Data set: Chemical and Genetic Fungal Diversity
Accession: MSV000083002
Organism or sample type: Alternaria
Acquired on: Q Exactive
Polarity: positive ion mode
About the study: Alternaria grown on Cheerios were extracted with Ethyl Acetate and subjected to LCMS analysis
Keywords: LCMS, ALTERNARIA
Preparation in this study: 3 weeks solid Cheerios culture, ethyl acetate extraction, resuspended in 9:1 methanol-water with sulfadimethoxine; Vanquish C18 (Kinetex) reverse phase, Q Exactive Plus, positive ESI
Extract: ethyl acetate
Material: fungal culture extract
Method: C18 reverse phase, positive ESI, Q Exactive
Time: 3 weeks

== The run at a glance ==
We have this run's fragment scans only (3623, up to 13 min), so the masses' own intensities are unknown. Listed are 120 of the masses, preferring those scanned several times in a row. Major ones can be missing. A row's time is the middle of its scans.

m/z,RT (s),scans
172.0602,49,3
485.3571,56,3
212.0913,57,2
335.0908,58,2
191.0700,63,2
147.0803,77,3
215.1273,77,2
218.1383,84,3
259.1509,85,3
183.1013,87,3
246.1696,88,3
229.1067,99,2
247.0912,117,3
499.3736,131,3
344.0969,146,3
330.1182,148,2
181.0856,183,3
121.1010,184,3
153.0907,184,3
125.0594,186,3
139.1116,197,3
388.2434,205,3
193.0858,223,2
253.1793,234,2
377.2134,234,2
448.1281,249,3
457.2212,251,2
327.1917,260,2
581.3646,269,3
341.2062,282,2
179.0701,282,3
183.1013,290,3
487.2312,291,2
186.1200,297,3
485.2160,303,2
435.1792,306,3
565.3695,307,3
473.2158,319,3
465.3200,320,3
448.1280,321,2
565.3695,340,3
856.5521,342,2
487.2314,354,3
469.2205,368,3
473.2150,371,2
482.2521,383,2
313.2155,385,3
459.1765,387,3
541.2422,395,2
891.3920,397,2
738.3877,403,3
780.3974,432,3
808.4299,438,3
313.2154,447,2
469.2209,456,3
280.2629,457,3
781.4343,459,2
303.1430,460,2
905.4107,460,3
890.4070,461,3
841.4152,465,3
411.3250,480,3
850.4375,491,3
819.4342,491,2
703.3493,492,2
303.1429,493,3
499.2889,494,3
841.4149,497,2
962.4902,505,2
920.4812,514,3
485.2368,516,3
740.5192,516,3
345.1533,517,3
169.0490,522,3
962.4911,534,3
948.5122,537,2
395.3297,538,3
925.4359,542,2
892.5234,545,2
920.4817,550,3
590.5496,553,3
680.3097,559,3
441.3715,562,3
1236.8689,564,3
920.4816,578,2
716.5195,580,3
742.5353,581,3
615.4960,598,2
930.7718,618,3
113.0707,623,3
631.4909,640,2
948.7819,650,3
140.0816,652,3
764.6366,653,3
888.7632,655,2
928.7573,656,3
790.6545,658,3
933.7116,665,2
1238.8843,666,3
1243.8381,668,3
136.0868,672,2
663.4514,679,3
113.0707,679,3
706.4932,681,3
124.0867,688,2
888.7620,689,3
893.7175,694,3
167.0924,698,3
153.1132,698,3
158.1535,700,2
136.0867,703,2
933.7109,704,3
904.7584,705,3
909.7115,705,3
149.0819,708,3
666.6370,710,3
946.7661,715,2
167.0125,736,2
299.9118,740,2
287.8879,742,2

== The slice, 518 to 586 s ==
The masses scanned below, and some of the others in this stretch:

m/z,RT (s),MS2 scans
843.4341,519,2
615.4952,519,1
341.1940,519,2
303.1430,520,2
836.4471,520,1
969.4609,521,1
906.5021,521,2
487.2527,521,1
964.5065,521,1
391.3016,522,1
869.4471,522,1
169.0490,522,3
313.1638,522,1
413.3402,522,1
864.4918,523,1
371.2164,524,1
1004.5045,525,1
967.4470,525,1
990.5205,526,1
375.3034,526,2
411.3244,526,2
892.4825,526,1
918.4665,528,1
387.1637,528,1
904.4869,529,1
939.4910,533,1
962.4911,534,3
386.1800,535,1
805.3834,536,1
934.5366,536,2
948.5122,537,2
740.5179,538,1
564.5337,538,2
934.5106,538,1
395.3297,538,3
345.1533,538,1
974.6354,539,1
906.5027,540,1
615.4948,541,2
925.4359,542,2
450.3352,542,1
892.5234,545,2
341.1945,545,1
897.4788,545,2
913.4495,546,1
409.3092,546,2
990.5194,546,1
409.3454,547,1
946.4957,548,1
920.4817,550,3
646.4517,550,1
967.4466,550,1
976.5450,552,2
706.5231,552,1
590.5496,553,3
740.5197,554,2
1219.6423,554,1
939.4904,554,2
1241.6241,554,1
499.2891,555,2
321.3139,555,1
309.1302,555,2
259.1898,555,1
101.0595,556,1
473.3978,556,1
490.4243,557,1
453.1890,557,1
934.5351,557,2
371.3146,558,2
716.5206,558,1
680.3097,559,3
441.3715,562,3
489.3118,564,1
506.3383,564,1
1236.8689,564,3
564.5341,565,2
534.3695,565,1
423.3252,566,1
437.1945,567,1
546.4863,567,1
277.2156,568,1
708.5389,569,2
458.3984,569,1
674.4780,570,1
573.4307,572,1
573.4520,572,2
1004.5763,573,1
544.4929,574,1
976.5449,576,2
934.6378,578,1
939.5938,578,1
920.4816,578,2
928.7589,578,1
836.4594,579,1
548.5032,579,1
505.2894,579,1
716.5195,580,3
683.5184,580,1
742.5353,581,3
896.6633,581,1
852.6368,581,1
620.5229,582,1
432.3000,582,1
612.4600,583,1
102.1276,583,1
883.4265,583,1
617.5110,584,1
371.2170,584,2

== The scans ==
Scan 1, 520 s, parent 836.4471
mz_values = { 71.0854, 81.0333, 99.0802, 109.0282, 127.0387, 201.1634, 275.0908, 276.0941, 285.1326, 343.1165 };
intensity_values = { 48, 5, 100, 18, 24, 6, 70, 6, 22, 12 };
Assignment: Fragments with one fitting formula: 127.0387 C6H7O3+, 109.0282 C6H5O2+, 99.0802 C6H11O+, 71.0854 C5H11+. No confident formula. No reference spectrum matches.

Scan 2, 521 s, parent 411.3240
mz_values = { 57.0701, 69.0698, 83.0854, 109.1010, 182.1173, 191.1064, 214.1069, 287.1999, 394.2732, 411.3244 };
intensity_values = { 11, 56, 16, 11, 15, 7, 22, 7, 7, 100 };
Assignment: C28H43O2+; most likely C28H42O2 as [M+H]+. No structure assigned. This scan alone may not settle the call. Estimated probability 0.74.
Peaks:
  411.3244 C28H43O2+ precursor
  287.1999 C19H27O2+
  191.1064 C12H15O2+
  109.1010 C8H13+
  83.0854 C6H11+
  69.0698 C5H9+
  57.0701 C4H9+
Possible structures (probability):
  CC(C)C(C)C=CC(C)C1CCC2C3=C(CCC21C)C1(C)CCC(O)CC1=CC3=O as [M+H]+: 29%
  Ergosterol peroxide, CC(C)C(C)C=CC(C)C1CCC2C1(C)CCC1C23C=CC2(CC(O)CCC12C)OO3 as [M+H-H2O]+: 4%
  other: 67%

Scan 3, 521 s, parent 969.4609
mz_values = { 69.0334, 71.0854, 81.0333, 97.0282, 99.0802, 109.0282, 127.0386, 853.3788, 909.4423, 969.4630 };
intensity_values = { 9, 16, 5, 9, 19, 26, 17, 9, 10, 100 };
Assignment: Best ion formula, uncertain: C46H74NaO20+. Estimated probability 0.51.
Peaks:
  969.4630 C46H74NaO20+ precursor
  909.4423 C44H70NaO18+ (C2H4O2 lost)
  853.3788 C40H62NaO18+
  127.0386 C6H7O3+
  109.0282 C6H5O2+
  99.0802 C6H11O+
  97.0282 C5H5O2+
  81.0333 C5H5O+
  71.0854 C5H11+
  69.0334 C4H5O+

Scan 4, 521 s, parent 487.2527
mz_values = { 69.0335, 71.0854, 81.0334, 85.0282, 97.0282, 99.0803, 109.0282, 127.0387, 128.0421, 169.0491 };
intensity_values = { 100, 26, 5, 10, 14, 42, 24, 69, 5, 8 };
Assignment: Ion formula C24H39O10+; adduct and structure open. Estimated probability 0.99. Likely class: Saccharolipids.
Peaks:
  169.0491 C8H9O4+
  127.0387 C6H7O3+
  109.0282 C6H5O2+
  99.0803 C6H11O+
  97.0282 C5H5O2+
  85.0282 C4H5O2+
  81.0334 C5H5O+
  71.0854 C5H11+
  69.0335 C4H5O+

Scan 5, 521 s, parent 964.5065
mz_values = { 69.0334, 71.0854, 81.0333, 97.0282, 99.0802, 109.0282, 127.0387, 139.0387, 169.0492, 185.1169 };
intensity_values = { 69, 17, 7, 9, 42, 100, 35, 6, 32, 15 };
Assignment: Fragments with one fitting formula: 169.0492 C8H9O4+, 139.0387 C7H7O3+, 127.0387 C6H7O3+, 109.0282 C6H5O2+, 99.0802 C6H11O+, 97.0282 C5H5O2+, 81.0333 C5H5O+, 71.0854 C5H11+, 69.0334 C4H5O+. No confident formula. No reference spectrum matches.

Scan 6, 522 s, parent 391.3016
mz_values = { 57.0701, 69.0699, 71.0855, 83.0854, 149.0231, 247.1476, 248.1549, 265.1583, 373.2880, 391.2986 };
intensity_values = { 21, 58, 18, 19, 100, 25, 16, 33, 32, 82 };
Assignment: Fragments with one fitting formula: 83.0854 C6H11+, 71.0855 C5H11+, 69.0699 C5H9+, 57.0701 C4H9+. No confident formula. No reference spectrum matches.

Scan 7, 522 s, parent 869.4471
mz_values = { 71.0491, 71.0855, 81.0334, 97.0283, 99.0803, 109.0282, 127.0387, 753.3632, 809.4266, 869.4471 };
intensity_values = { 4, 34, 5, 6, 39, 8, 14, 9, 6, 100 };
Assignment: Best ion formula, uncertain: C42H70NaO17+. Estimated probability 0.67.
Peaks:
  869.4471 C42H70NaO17+ precursor
  809.4266 C40H66NaO15+ (C2H4O2 lost)
  753.3632 C36H58NaO15+
  127.0387 C6H7O3+
  109.0282 C6H5O2+
  99.0803 C6H11O+
  97.0283 C5H5O2+
  81.0334 C5H5O+
  71.0855 C5H11+
  71.0491 C4H7O+

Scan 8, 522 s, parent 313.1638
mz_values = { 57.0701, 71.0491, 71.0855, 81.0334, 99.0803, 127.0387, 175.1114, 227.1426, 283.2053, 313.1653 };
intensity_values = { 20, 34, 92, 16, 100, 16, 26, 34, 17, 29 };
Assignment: Tentative formulas, best first: C16H25O6+ 0.59. If right, neutral C16H24O6, [M+H]+. Assuming C16H25O6+: peaks explained: 175.1114 C12H15O+, 127.0387 C6H7O3+, 99.0803 C6H11O+, 81.0334 C5H5O+, 71.0855 C5H11+, 71.0491 C4H7O+, 57.0701 C4H9+. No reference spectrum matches.

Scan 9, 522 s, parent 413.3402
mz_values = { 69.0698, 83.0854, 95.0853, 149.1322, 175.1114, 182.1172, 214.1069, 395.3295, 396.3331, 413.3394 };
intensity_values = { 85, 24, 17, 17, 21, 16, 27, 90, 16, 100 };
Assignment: C28H45O2+; most likely C28H44O2 as [M+H]+. No structure assigned. Estimated probability 0.80.
Peaks:
  413.3394 C28H45O2+ precursor
  395.3295 C28H43O+ (H2O lost)
  175.1114 C12H15O+
  149.1322 C11H17+
  95.0853 C7H11+
  83.0854 C6H11+
  69.0698 C5H9+
Possible structures for C28H44O2 [M+H]+ (probability):
  1alpha-hydroxyvitamin D2, C=C1C(=CC=C2CCCC3(C)C2CCC3C(C)C=CC(C)C(C)C)CC(O)CC1O: 21%
  CC(C)C(C)C=CC(C)C1CCC2C3CC(O)C4=CC(=O)CCC4(C)C3CCC12C: 6%
  5,6-Epoxyergosterol, CC(C)C(C)C=CC(C)C1CCC2C3=CC4OC45CC(O)CCC5(C)C3CCC21C: 3%
  CC(C)C(C)C=CC(C)C1CCC2C3=CC(=O)C4(O)CCCCC4(C)C3CCC21C (in silico): 3%
  other: 67%

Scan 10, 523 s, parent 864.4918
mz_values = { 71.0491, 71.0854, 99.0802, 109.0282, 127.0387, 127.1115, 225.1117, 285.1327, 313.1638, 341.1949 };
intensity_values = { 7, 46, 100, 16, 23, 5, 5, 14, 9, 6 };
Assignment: Fragments with one fitting formula: 127.0387 C6H7O3+, 109.0282 C6H5O2+, 99.0802 C6H11O+, 71.0854 C5H11+, 71.0491 C4H7O+. No confident formula. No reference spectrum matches.

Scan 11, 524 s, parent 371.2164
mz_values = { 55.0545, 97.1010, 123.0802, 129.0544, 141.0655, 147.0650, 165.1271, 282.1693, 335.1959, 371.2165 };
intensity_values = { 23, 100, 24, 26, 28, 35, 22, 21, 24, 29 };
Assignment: Precursor loses 2 H2O to 335.1959. Tentative formulas, best first: C18H31N2O6+ 0.64. If right, neutral C18H30N2O6, [M+H]+. Assuming C18H31N2O6+: assigned ions: 335.1959 C18H27N2O4+, 282.1693 C15H24NO4+, 165.1271 C11H17O+, 147.0650 C6H11O4+, 141.0655 C6H9N2O2+, 129.0544 C6H9O3+, 123.0802 C8H11O+, 97.1010 C7H13+, 55.0545 C4H7+. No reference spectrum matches.

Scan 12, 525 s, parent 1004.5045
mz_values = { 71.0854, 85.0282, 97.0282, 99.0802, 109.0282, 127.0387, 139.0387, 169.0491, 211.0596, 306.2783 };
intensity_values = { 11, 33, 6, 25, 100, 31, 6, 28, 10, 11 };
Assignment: C48H78NO21+; most likely C48H74O21 as [M+NH4]+. No structure assigned. Estimated probability 0.95.
Peaks:
  306.2783 C20H36NO+
  211.0596 C10H11O5+
  169.0491 C8H9O4+
  139.0387 C7H7O3+
  127.0387 C6H7O3+
  109.0282 C6H5O2+
  99.0802 C6H11O+
  97.0282 C5H5O2+
  85.0282 C4H5O2+
  71.0854 C5H11+

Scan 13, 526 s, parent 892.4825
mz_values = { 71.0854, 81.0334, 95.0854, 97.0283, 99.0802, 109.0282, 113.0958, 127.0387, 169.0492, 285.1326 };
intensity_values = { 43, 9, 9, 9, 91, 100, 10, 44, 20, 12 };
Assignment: Fragments with one fitting formula: 169.0492 C8H9O4+, 127.0387 C6H7O3+, 113.0958 C7H13O+, 109.0282 C6H5O2+, 99.0802 C6H11O+, 97.0283 C5H5O2+, 95.0854 C7H11+, 81.0334 C5H5O+, 71.0854 C5H11+. No confident formula. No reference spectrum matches.

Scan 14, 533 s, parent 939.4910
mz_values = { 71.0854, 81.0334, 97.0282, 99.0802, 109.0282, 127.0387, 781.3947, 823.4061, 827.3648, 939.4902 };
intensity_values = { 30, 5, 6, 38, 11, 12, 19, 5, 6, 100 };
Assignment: C46H76NaO18+; most likely C46H76O18 as [M+Na]+. No structure assigned. Estimated probability 0.91. Likely class: Saccharolipids.
Peaks:
  939.4902 C46H76NaO18+ precursor
  827.3648 C38H60NaO18+
  823.4061 C40H64NaO16+
  781.3947 C38H62NaO15+
  127.0387 C6H7O3+
  109.0282 C6H5O2+
  99.0802 C6H11O+
  97.0282 C5H5O2+
  81.0334 C5H5O+
  71.0854 C5H11+

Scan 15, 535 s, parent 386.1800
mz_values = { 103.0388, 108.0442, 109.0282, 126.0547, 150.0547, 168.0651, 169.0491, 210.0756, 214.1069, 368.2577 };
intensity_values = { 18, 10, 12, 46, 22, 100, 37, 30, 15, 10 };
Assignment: Ion formula C18H28NO8+; adduct and structure open. Estimated probability 0.99.
Peaks:
  214.1069 C10H16NO4+
  210.0756 C10H12NO4+
  169.0491 C8H9O4+
  168.0651 C8H10NO3+
  150.0547 C8H8NO2+
  126.0547 C6H8NO2+
  109.0282 C6H5O2+
  108.0442 C6H6NO+
  103.0388 C4H7O3+

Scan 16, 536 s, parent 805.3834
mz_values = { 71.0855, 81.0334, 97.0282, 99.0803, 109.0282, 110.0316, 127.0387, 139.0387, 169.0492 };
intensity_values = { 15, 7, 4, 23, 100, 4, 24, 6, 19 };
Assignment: Ion formula C38H61O18+; adduct and structure open. Estimated probability 0.97.
Peaks:
  169.0492 C8H9O4+
  139.0387 C7H7O3+
  127.0387 C6H7O3+
  109.0282 C6H5O2+
  99.0803 C6H11O+
  97.0282 C5H5O2+
  81.0334 C5H5O+
  71.0855 C5H11+

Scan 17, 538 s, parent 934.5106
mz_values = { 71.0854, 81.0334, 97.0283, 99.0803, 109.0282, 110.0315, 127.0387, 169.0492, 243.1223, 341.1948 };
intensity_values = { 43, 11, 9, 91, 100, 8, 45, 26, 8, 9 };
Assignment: Fragments with one fitting formula: 169.0492 C8H9O4+, 127.0387 C6H7O3+, 109.0282 C6H5O2+, 99.0803 C6H11O+, 97.0283 C5H5O2+, 81.0334 C5H5O+, 71.0854 C5H11+. No confident formula. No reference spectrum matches.

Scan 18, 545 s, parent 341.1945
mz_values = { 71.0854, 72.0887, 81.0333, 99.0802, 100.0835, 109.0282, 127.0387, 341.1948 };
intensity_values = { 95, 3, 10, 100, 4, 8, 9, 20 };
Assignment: Ion formula C18H29O6+; adduct and structure open. May be an in-source fragment. Estimated probability 0.92.
Peaks:
  341.1948 C18H29O6+ precursor
  127.0387 C6H7O3+
  109.0282 C6H5O2+
  99.0802 C6H11O+
  81.0333 C5H5O+
  71.0854 C5H11+

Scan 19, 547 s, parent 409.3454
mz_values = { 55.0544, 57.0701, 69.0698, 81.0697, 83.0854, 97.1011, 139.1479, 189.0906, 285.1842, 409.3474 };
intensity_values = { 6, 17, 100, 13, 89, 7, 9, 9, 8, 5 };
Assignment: Ion formula C29H45O+; adduct and structure open. Estimated probability 0.92. Likely class: Steroids and steroid derivatives.
Peaks:
  409.3474 C29H45O+ precursor
  139.1479 C10H19+
  97.1011 C7H13+
  83.0854 C6H11+
  81.0697 C6H9+
  69.0698 C5H9+
  57.0701 C4H9+
  55.0544 C4H7+

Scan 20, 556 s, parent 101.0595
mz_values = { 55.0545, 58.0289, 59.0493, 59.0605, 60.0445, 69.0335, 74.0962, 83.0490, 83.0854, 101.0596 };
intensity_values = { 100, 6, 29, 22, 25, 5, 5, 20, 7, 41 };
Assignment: Ion formula C5H9O2+; adduct and structure open. Estimated probability 1.00. Likely class: Lactones. May be an in-source fragment.
Peaks:
  101.0596 C5H9O2+ precursor
  83.0490 C5H7O+ (H2O lost)
  69.0335 C4H5O+ (CH4O lost)
  59.0493 C3H7O+ (C2H2O lost)
  55.0545 C4H7+ (CH2O2 lost)

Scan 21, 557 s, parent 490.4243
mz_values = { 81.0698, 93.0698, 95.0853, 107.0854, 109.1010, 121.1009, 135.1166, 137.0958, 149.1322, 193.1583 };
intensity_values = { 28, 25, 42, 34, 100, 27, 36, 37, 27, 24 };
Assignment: Ion formula C31H56NO3+; adduct and structure open. Estimated probability 1.00.
Peaks:
  193.1583 C13H21O+
  149.1322 C11H17+
  137.0958 C9H13O+
  135.1166 C10H15+
  121.1009 C9H13+
  109.1010 C8H13+
  107.0854 C8H11+
  95.0853 C7H11+
  93.0698 C7H9+
  81.0698 C6H9+

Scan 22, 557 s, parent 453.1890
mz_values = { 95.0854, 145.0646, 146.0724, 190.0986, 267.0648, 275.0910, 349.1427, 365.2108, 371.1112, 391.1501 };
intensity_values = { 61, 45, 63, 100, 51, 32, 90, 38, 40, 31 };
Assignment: C26H29O7+; most likely C26H28O7 as [M+H]+. No structure assigned. Estimated probability 0.77.
Peaks:
  371.1112 C20H19O7+ (C6H10 lost)
  365.2108 C24H29O3+ (C2O4 lost)
  349.1427 C22H21O4+
  275.0910 C15H15O5+
  267.0648 C16H11O4+
  190.0986 C12H14O2+•
  146.0724 C10H10O+•
  145.0646 C10H9O+
  95.0854 C7H11+

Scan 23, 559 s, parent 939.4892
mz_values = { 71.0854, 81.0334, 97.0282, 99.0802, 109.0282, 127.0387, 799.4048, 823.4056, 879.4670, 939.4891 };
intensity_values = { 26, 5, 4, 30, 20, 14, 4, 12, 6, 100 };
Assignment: C46H76NaO18+; most likely C46H76O18 as [M+Na]+. No structure assigned. Estimated probability 0.94.
Peaks:
  939.4891 C46H76NaO18+ precursor
  879.4670 C44H72NaO16+ (C2H4O2 lost)
  823.4056 C40H64NaO16+
  799.4048 C38H64NaO16+
  127.0387 C6H7O3+
  109.0282 C6H5O2+
  99.0802 C6H11O+
  97.0282 C5H5O2+
  81.0334 C5H5O+
  71.0854 C5H11+

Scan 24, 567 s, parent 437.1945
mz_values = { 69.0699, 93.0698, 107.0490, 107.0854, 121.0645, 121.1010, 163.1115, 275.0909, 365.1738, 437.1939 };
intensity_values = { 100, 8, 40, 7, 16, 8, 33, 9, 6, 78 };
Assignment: Best ion formula, uncertain: C26H29O6+. Estimated probability 0.56.
Peaks:
  437.1939 C26H29O6+ precursor
  365.1738 C23H25O4+ (C3H4O2 lost)
  275.0909 C15H15O5+
  163.1115 C11H15O+
  121.1010 C9H13+
  121.0645 C8H9O+
  107.0854 C8H11+
  107.0490 C7H7O+
  93.0698 C7H9+
  69.0699 C5H9+

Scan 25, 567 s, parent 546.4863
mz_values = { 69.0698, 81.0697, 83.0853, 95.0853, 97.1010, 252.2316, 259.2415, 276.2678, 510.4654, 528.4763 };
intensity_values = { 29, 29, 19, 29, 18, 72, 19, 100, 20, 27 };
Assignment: Ion formula C35H64NO3+; adduct and structure open. Estimated probability 0.96.
Peaks:
  528.4763 C35H62NO2+ (H2O lost)
  510.4654 C35H60NO+ (2 H2O lost)
  276.2678 C19H34N+
  259.2415 C19H31+
  252.2316 C16H30NO+
  97.1010 C7H13+
  95.0853 C7H11+
  83.0853 C6H11+
  81.0697 C6H9+
  69.0698 C5H9+

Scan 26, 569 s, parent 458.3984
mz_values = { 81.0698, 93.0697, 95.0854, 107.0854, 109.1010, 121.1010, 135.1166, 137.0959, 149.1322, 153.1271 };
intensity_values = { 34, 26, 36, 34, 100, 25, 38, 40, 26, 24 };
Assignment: C30H52NO2+; most likely C30H48O2 as [M+NH4]+. No structure assigned. Estimated probability 0.93. Likely class: Prenol lipids.
Peaks:
  153.1271 C10H17O+
  149.1322 C11H17+
  137.0959 C9H13O+
  135.1166 C10H15+
  121.1010 C9H13+
  109.1010 C8H13+
  107.0854 C8H11+
  95.0854 C7H11+
  93.0697 C7H9+
  81.0698 C6H9+

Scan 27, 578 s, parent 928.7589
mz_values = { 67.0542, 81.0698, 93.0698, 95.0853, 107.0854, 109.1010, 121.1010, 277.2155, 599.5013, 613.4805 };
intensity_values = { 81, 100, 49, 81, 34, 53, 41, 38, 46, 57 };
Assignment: Best ion formula, uncertain: C57H102NO8+.
Peaks:
  613.4805 C39H65O5+
  599.5013 C39H67O4+
  277.2155 C18H29O2+
  121.1010 C9H13+
  109.1010 C8H13+
  107.0854 C8H11+
  95.0853 C7H11+
  93.0698 C7H9+
  81.0698 C6H9+
  67.0542 C5H7+

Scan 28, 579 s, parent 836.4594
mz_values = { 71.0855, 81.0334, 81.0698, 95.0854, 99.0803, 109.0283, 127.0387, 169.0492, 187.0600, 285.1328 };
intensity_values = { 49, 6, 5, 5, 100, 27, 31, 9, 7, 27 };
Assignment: Fragments with one fitting formula: 169.0492 C8H9O4+, 127.0387 C6H7O3+, 109.0283 C6H5O2+, 99.0803 C6H11O+, 95.0854 C7H11+, 81.0698 C6H9+, 81.0334 C5H5O+, 71.0855 C5H11+. No confident formula. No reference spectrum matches.

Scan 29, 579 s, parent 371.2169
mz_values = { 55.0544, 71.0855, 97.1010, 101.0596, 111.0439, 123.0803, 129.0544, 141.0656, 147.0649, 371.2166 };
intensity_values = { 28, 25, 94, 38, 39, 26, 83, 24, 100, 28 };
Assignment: Tentative formulas, best first: C18H31N2O6+ 0.79. If right, neutral C18H30N2O6, [M+H]+. Assuming C18H31N2O6+: assigned product ions: 147.0649 C6H11O4+, 141.0656 C6H9N2O2+, 129.0544 C6H9O3+, 123.0803 C8H11O+, 111.0439 C6H7O2+, 101.0596 C5H9O2+, 97.1010 C7H13+, 71.0855 C5H11+, 55.0544 C4H7+. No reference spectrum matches.

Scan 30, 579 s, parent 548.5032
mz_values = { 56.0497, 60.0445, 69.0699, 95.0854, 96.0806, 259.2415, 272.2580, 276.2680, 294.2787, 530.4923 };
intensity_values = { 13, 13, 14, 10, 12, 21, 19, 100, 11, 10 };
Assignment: Ion formula C35H66NO3+; adduct and structure open. Estimated probability 1.00.
Peaks:
  530.4923 C35H64NO2+ (H2O lost)
  294.2787 C19H36NO+
  276.2680 C19H34N+
  272.2580 C16H34NO2+
  259.2415 C19H31+
  96.0806 C6H10N+
  95.0854 C7H11+
  69.0699 C5H9+
  60.0445 C2H6NO+
  56.0497 C3H6N+

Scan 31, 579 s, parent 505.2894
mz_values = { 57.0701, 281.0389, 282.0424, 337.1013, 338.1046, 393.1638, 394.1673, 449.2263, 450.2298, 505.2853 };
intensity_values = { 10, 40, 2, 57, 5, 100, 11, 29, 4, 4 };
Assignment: Best ion formula, uncertain: C29H46O3PS+. This scan alone may not settle the call. Estimated probability 0.72.
Peaks:
  505.2853 C29H46O3PS+ precursor
  449.2263 C25H38O3PS+ (C4H8 lost)
  393.1638 C21H30O3PS+
  337.1013 C17H22O3PS+
  281.0389 C13H14O3PS+
  57.0701 C4H9+
Possible structures for C29H45O3PS [M+H]+ (probability):
  CSP(=O)(Oc1ccc(C(C)(C)C)cc1C(C)(C)C)Oc1ccc(C(C)(C)C)cc1C(C)(C)C (in silico): 10%
  other: 90%

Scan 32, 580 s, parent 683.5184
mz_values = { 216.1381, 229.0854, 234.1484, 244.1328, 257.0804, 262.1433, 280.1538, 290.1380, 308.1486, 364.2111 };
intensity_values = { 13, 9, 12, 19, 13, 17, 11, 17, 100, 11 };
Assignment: Best ion formula, uncertain: C38H71N2O8+. Estimated probability 0.58.
Peaks:
  364.2111 C20H30NO5+
  308.1486 C16H22NO5+
  290.1380 C16H20NO4+
  280.1538 C15H22NO4+
  262.1433 C15H20NO3+
  257.0804 C15H13O4+
  244.1328 C15H18NO2+
  234.1484 C14H20NO2+
  229.0854 C14H13O3+
  216.1381 C14H18NO+

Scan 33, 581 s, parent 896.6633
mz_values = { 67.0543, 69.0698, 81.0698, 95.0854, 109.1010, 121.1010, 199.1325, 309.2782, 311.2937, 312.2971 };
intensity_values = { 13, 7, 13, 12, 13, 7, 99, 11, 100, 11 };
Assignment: Fragments with one fitting formula: 121.1010 C9H13+, 109.1010 C8H13+, 95.0854 C7H11+, 81.0698 C6H9+, 69.0698 C5H9+, 67.0543 C5H7+. No confident formula. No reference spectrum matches.

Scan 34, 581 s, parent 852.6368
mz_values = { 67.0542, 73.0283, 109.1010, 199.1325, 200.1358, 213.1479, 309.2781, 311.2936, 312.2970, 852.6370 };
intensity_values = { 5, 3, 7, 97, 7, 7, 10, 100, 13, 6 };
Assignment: Fragments with one fitting formula: 109.1010 C8H13+, 67.0542 C5H7+. No confident formula. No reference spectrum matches.

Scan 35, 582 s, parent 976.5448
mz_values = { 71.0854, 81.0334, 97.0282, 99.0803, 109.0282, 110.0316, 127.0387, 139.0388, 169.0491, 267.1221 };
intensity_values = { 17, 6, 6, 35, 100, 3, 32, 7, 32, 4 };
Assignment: C48H82NO19+; most likely C48H78O19 as [M+NH4]+. No structure assigned. Estimated probability 0.75.
Peaks:
  169.0491 C8H9O4+
  139.0388 C7H7O3+
  127.0387 C6H7O3+
  109.0282 C6H5O2+
  99.0803 C6H11O+
  97.0282 C5H5O2+
  81.0334 C5H5O+
  71.0854 C5H11+

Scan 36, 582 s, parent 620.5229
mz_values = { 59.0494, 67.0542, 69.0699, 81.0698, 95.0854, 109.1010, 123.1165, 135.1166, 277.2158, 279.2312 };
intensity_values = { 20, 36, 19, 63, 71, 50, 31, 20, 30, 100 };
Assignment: C38H70NO5+; most likely C38H66O5 as [M+NH4]+. No structure assigned. Estimated probability 0.74.
Peaks:
  279.2312 C18H31O2+
  277.2158 C18H29O2+
  135.1166 C10H15+
  123.1165 C9H15+
  109.1010 C8H13+
  95.0854 C7H11+
  81.0698 C6H9+
  69.0699 C5H9+
  67.0542 C5H7+
  59.0494 C3H7O+

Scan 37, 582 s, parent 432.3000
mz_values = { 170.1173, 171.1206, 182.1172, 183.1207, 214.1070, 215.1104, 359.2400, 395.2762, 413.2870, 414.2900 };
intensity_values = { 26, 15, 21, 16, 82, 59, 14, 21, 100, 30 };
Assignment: Fragments with one fitting formula: 170.1173 C9H16NO2+. No confident formula. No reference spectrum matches.

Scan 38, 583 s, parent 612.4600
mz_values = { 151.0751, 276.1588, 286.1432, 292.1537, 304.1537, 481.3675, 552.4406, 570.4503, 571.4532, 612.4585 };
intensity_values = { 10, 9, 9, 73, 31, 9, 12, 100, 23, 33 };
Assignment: Precursor loses C2H2O to 570.4503, C2H4O2 to 552.4406. Tentative formulas, best first: C38H62NO5+ 0.56. Assuming C38H62NO5+: peaks explained: 570.4503 C36H60NO4+, 552.4406 C36H58NO3+, 481.3675 C32H49O3+, 304.1537 C17H22NO4+, 292.1537 C16H22NO4+, 286.1432 C17H20NO3+, 276.1588 C16H22NO3+, 151.0751 C9H11O2+. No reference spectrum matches.

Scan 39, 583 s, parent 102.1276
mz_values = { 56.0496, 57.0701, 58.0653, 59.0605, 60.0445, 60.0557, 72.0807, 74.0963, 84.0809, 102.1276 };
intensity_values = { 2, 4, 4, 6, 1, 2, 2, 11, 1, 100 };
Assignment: Tentatively Triethylamine, CCN(CC)CC (C6H15N, [M+H]+). Estimated probability 0.61. Likely class: Organonitrogen compounds.
Peaks:
  102.1276 C6H16N+ precursor
  74.0963 C4H12N+ (C2H4 lost)
  72.0807 C4H10N+ (C2H6 lost)
  58.0653 C3H8N+ (C3H8 lost)
  57.0701 C4H9+ (C2H7N lost)
Possible structures for C6H15N [M+H]+ (probability):
  Triethylamine, CCN(CC)CC: 61%
  N,N-dimethylbutylamine, CCCCN(C)C: 4%
  hexylamine, CCCCCCN: 3%
  other: 32%

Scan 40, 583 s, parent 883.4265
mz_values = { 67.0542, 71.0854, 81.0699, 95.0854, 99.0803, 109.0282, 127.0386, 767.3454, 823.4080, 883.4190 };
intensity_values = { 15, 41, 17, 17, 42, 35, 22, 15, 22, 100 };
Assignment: Precursor loses C2H4O2 to 823.4080. Fragments with one fitting formula: 127.0386 C6H7O3+, 109.0282 C6H5O2+, 99.0803 C6H11O+, 95.0854 C7H11+, 81.0699 C6H9+, 71.0854 C5H11+, 67.0542 C5H7+. No confident formula. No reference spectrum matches.

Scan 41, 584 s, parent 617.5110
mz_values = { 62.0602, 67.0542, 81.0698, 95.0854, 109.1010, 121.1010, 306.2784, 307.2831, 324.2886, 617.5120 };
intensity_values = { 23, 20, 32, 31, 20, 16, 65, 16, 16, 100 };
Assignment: Best ion formula, uncertain: C39H69O5+. Estimated probability 0.70.
Peaks:
  617.5120 C39H69O5+ precursor
  121.1010 C9H13+
  109.1010 C8H13+
  95.0854 C7H11+
  81.0698 C6H9+
  67.0542 C5H7+

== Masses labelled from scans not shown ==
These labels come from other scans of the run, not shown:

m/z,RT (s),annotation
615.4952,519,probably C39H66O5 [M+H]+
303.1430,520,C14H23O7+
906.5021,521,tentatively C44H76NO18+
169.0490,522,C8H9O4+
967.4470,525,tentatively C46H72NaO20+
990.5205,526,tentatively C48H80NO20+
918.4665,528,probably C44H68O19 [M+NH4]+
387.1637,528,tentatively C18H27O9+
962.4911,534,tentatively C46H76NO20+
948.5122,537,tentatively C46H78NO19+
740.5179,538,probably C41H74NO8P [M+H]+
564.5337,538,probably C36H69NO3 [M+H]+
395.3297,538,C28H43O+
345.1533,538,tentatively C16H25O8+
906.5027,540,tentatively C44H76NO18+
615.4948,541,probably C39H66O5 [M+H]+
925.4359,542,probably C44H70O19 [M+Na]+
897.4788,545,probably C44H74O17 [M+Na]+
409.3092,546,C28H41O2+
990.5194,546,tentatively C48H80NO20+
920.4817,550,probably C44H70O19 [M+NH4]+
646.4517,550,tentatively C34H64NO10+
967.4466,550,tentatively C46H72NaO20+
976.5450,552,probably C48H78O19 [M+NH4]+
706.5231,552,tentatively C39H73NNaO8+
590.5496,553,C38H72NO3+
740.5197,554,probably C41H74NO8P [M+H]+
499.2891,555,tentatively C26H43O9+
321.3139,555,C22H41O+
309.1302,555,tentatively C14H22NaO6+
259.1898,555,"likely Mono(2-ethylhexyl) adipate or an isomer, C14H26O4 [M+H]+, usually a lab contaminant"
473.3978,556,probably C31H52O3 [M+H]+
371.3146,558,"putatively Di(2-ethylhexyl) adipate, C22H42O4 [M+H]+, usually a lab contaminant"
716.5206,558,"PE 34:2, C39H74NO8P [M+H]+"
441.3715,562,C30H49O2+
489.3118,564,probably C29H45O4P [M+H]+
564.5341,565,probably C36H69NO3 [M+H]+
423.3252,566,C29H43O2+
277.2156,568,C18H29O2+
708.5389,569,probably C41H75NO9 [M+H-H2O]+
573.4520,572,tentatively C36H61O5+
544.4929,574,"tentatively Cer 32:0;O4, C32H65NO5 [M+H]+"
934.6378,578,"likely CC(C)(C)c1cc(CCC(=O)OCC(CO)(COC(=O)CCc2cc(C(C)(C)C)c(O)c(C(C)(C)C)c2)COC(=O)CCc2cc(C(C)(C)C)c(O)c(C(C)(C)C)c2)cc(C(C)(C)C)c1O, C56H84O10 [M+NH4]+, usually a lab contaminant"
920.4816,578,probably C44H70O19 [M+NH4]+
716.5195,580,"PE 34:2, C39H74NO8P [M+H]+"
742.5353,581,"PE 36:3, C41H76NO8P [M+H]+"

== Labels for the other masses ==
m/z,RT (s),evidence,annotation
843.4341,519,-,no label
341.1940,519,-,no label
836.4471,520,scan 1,no label
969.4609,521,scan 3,tentatively C46H74NaO20+
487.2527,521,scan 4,C24H39O10+
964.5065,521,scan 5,no label
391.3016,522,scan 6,no label
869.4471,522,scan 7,tentatively C42H70NaO17+
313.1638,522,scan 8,no label
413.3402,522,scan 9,probably C28H44O2 [M+H]+
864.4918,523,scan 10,no label
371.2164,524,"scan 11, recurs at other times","no label (perhaps background, or a peak's tail)"
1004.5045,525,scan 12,probably C48H74O21 [M+NH4]+
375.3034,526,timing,probably [M+H-2H2O]+ of the molecule that gives 411.3244 (C28H42O2)
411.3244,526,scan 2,probably C28H42O2 [M+H]+
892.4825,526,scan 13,no label
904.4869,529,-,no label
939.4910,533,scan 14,probably C46H76O18 [M+Na]+
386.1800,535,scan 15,C18H28NO8+
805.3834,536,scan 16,C38H61O18+
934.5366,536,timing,probably [M+NH4]+ of the molecule that gives 939.4910 (C46H76O18)
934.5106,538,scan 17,no label
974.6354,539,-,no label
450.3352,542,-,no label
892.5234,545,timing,probably [M+NH4]+ of the molecule that gives 897.4788 (C44H74O17)
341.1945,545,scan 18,probably C18H29O6+
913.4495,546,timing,probably [M+K]+ of the molecule that gives 897.4788 (C44H74O17)
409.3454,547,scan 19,C29H45O+
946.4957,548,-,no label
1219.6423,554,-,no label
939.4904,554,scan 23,probably C46H76O18 [M+Na]+
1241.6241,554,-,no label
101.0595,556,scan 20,C5H9O2+
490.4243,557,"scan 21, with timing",probably [M+NH4]+ of the molecule that gives 473.3978 (C31H52O3)
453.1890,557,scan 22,probably C26H28O7 [M+H]+
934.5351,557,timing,probably [M+NH4]+ of the molecule that gives 939.4904 (C46H76O18)
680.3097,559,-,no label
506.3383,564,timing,probably [M+NH4]+ of the molecule that gives 489.3118 (C29H45O4P)
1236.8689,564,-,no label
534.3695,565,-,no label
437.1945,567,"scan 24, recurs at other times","tentatively C26H29O6+ (perhaps background, or a peak's tail)"
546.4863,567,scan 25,C35H64NO3+
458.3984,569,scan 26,probably C30H48O2 [M+NH4]+
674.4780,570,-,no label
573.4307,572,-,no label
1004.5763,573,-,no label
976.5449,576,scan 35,probably C48H78O19 [M+NH4]+
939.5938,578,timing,"probably [M+Na]+ of the molecule that gives 934.6378 (C56H84O10), usually a lab contaminant"
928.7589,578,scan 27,tentatively C57H102NO8+
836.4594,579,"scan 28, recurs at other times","no label (perhaps background, or a peak's tail)"
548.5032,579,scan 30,C35H66NO3+
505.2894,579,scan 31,tentatively C29H46O3PS+
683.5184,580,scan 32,tentatively C38H71N2O8+
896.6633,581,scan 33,no label
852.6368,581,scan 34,no label
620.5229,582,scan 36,probably C38H66O5 [M+NH4]+
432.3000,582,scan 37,no label
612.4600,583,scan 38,no label
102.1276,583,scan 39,"tentatively Triethylamine, C6H15N [M+H]+, usually a lab contaminant"
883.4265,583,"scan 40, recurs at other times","no label (perhaps background, or a peak's tail)"
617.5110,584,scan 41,tentatively C39H69O5+
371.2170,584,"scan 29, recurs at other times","no label (perhaps background, or a peak's tail)"

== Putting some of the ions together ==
- At 526 s, 2 masses probably come from one molecule, C28H42O2: 411.3244 [M+H]+ and 375.3034 [M+H-2H2O]+.
- At 533 s, 2 masses probably come from one molecule, C46H76O18: 939.4910 [M+Na]+ and 934.5366 [M+NH4]+.
- At 545 s, 3 masses probably come from one molecule, C44H74O17: 897.4788 [M+Na]+, 892.5234 [M+NH4]+ and 913.4495 [M+K]+.
- At 554 s, 2 masses probably come from one molecule, C46H76O18: 939.4904 [M+Na]+ and 934.5351 [M+NH4]+.
- At 556 s, 2 masses probably come from one molecule, C31H52O3: 473.3978 [M+H]+ and 490.4243 [M+NH4]+.
- At 564 s, 2 masses probably come from one molecule, C29H45O4P: 489.3118 [M+H]+ and 506.3383 [M+NH4]+.
- At 578 s, 2 masses probably come from one molecule, likely CC(C)(C)c1cc(CCC(=O)OCC(CO)(COC(=O)CCc2cc(C(C)(C)C)c(O)c(C(C)(C)C)c2)COC(=O)CCc2cc(C(C)(C)C)c(O)c(C(C)(C)C)c2)cc(C(C)(C)C)c1O (C56H84O10), usually a lab contaminant: 934.6378 [M+NH4]+ and 939.5938 [M+Na]+.